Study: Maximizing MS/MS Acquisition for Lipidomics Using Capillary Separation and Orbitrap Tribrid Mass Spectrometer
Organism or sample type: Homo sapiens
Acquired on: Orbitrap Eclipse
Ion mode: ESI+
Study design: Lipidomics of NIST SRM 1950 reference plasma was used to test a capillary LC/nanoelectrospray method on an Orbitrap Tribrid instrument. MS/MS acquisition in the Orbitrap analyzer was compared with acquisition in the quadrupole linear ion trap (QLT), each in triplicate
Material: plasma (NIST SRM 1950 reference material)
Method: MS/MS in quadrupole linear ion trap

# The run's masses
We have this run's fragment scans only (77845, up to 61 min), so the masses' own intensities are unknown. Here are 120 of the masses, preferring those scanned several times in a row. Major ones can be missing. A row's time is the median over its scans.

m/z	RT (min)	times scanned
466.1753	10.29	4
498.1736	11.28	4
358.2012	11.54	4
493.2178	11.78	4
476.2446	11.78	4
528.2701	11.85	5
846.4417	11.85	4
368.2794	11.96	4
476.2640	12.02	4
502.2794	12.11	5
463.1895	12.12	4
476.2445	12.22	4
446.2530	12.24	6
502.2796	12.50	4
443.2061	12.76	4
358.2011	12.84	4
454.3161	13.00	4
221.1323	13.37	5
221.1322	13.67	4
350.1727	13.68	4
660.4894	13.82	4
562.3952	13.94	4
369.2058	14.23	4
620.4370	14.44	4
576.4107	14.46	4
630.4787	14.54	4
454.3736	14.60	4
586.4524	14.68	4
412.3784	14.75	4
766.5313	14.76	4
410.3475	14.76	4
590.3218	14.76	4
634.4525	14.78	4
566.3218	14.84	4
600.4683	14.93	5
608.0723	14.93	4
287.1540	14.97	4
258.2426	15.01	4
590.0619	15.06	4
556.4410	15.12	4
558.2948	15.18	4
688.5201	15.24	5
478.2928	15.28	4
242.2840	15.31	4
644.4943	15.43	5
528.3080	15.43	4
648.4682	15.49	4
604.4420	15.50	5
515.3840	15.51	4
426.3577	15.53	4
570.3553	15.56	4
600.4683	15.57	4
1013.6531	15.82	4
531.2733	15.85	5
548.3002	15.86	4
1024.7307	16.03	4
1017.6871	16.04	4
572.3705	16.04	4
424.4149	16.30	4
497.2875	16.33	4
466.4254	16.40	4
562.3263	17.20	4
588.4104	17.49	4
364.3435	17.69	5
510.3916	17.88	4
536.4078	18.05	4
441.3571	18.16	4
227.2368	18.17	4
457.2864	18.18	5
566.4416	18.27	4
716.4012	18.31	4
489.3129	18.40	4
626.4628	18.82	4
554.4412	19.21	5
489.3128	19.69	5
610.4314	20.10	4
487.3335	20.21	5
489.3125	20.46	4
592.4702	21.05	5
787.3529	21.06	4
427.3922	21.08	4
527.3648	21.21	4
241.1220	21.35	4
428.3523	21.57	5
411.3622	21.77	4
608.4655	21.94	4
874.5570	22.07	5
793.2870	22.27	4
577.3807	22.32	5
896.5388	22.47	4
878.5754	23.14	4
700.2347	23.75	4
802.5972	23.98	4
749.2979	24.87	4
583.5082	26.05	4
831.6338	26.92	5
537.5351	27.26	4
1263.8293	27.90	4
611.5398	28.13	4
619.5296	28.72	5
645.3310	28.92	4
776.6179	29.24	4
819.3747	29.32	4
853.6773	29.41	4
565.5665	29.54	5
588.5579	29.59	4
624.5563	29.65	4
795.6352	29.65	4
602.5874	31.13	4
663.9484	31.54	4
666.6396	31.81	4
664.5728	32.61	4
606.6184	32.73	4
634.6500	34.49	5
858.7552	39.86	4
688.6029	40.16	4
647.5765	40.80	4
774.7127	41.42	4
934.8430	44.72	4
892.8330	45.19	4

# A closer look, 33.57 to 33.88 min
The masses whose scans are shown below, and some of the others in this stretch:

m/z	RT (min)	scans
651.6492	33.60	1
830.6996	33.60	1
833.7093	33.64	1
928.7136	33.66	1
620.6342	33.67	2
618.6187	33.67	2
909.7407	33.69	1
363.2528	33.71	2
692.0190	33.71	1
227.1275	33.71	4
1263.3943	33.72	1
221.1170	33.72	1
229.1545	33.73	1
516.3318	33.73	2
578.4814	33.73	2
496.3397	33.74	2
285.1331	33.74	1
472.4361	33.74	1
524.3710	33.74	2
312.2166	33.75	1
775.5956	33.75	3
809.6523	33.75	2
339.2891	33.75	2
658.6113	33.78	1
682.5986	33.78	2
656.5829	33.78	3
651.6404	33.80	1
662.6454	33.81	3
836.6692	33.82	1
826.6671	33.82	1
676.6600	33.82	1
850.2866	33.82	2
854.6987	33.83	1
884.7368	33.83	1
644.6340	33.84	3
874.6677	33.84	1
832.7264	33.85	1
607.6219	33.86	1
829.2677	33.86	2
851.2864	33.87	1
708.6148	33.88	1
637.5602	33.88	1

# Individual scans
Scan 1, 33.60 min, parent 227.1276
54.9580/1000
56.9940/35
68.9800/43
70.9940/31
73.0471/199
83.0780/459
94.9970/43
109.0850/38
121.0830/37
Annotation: The ion is C12H19O4+. A better scan would help confirm this. Much of the strong signal is not assigned to this ion.

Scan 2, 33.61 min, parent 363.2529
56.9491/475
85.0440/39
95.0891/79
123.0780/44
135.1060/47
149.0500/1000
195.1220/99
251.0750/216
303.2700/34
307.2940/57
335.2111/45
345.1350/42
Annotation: Tentative composition C22H35O4+. Much of the strong signal is not assigned to this ion.

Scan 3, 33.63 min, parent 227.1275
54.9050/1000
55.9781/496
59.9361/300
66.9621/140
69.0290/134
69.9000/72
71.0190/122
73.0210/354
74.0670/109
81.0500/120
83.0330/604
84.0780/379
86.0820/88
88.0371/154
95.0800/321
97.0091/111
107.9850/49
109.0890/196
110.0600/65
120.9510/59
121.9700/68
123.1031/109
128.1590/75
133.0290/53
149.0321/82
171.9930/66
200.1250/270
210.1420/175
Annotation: The ion is C12H19O4+. A better scan would help confirm this. Much of the strong signal is not assigned to this ion.

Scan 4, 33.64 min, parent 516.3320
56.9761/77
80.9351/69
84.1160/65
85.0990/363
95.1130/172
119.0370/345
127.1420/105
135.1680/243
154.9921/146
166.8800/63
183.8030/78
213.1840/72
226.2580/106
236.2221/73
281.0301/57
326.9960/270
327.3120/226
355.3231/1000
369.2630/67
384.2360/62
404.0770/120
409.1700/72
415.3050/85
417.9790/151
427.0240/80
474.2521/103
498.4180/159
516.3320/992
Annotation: Tentative composition C30H46NO6+.

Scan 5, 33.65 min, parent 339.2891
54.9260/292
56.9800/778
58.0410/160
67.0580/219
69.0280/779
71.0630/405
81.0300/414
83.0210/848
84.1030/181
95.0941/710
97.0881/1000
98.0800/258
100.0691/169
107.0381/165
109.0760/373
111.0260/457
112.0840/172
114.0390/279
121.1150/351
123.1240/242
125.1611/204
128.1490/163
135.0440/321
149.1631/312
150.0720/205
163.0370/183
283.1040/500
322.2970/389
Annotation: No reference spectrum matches. No confident formula.

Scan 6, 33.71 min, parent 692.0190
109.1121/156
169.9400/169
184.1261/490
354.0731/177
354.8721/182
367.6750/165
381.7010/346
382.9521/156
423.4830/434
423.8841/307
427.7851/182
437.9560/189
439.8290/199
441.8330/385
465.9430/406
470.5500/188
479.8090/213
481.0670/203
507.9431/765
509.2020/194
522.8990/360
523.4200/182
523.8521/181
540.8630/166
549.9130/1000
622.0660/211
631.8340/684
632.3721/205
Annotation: Reads as inorganic or metal-containing ion.

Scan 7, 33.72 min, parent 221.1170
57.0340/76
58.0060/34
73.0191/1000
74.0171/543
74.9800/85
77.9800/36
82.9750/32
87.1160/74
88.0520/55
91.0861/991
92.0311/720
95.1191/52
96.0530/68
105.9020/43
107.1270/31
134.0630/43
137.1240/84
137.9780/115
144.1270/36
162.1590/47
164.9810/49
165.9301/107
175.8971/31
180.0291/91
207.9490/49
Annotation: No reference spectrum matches. No confident formula.

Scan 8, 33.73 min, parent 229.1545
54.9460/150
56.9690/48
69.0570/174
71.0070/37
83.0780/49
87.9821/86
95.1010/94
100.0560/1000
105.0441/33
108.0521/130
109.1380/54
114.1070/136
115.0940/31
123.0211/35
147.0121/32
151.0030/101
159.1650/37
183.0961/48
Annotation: Tentative composition C11H21N2O3+. A better scan would help confirm this.

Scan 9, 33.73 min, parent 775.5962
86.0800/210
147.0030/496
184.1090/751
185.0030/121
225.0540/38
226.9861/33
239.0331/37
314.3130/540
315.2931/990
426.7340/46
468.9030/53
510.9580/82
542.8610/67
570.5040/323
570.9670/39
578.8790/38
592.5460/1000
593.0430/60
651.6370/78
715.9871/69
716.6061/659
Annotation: Probably PC 34:2, C42H80NO8P, as [M+NH4]+.

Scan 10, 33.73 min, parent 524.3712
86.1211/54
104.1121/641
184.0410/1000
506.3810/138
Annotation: The ion is C26H55NO7P+.

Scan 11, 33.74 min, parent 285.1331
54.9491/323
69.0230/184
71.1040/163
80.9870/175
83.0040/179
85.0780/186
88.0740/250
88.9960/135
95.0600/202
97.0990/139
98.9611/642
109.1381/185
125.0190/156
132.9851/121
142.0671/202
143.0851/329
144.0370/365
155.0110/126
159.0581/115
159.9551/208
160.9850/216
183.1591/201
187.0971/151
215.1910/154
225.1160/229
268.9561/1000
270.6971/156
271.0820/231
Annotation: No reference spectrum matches. No confident formula.

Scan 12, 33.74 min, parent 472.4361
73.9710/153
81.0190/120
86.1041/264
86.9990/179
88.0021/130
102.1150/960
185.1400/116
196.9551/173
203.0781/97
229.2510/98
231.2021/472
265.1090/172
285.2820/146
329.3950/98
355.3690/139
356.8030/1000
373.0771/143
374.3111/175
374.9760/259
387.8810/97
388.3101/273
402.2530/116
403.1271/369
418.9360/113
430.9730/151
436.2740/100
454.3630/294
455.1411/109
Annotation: Tentative composition C28H58NO4+. Much of the strong signal is not assigned to this ion.

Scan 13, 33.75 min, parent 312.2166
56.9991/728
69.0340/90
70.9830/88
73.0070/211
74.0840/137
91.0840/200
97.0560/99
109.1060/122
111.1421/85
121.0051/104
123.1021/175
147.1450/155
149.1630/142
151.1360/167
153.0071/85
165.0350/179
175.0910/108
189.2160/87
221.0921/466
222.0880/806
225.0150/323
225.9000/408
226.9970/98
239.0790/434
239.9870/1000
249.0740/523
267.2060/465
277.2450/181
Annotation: Tentative composition C17H30NO4+. A better scan would help confirm this. Much of the strong signal is not assigned to this ion.

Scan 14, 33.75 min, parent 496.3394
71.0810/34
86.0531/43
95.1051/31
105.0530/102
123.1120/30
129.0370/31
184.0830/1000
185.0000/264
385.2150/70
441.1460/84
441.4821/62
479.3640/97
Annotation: Tentative composition C24H51NO7P+.

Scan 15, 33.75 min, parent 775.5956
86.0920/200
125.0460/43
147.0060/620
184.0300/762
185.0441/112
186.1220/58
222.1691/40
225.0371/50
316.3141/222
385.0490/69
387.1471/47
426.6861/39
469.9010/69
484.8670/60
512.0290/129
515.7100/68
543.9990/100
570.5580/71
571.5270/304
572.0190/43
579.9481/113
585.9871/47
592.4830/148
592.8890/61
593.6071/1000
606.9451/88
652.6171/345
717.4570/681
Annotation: Probably PC 34:2, C42H80NO8P, as [M+NH4]+.
Peak assignments:
571.5270: C35H71O5+
570.5580: C39H72NO+
185.0441: C8H9O5+

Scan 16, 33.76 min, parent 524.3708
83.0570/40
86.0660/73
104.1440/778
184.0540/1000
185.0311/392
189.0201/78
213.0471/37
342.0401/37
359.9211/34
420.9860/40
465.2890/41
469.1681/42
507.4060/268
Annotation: Tentative composition C26H55NO7P+. Much of the strong signal is not assigned to this ion.

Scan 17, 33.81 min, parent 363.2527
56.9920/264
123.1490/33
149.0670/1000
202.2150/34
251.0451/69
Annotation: Tentative composition C22H35O4+. A better scan would help confirm this. Much of the strong signal is not assigned to this ion.

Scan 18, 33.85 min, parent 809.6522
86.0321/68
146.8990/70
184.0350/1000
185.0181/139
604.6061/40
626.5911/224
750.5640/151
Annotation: Tentative composition C47H90N2O6P+. A better scan would help confirm this.

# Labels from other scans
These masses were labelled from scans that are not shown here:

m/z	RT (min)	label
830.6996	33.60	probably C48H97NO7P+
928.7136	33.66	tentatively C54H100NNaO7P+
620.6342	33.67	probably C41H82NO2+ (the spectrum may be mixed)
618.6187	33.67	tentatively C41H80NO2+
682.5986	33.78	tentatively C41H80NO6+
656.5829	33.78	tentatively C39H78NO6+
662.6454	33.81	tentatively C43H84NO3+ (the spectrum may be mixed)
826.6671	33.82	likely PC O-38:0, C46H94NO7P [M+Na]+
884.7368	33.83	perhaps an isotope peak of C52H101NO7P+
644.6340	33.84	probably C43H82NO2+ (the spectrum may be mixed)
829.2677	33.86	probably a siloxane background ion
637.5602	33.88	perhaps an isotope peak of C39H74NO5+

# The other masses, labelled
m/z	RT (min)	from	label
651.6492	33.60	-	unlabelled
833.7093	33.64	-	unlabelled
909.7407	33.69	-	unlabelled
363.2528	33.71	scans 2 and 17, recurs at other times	tentatively C22H35O4+ (the spectrum may be mixed) (perhaps background, or a peak's tail)
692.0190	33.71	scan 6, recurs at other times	probably an inorganic or metal-containing ion (perhaps background, or a peak's tail)
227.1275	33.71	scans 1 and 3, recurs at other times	probably C12H19O4+ (the spectrum may be mixed) (perhaps background, or a peak's tail)
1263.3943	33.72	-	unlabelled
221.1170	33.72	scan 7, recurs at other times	unlabelled (perhaps background, or a peak's tail)
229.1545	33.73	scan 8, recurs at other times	tentatively C11H21N2O3+ (perhaps background, or a peak's tail)
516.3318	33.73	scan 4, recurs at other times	tentatively C30H46NO6+ (perhaps background, or a peak's tail)
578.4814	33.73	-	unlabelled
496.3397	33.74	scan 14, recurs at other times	tentatively C24H51NO7P+ (perhaps background, or a peak's tail)
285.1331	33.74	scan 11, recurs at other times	unlabelled (perhaps background, or a peak's tail)
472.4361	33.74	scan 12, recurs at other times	tentatively C28H58NO4+ (the spectrum may be mixed) (perhaps background, or a peak's tail)
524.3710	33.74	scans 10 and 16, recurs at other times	probably C26H55NO7P+ (perhaps background, or a peak's tail)
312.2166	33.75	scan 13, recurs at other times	tentatively C17H30NO4+ (the spectrum may be mixed) (perhaps background, or a peak's tail)
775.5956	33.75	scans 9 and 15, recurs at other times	likely PC 34:2, C42H80NO8P [M+NH4]+ (perhaps background, or a peak's tail)
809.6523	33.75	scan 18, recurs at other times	tentatively C47H90N2O6P+ (perhaps background, or a peak's tail)
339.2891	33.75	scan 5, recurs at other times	unlabelled (perhaps background, or a peak's tail)
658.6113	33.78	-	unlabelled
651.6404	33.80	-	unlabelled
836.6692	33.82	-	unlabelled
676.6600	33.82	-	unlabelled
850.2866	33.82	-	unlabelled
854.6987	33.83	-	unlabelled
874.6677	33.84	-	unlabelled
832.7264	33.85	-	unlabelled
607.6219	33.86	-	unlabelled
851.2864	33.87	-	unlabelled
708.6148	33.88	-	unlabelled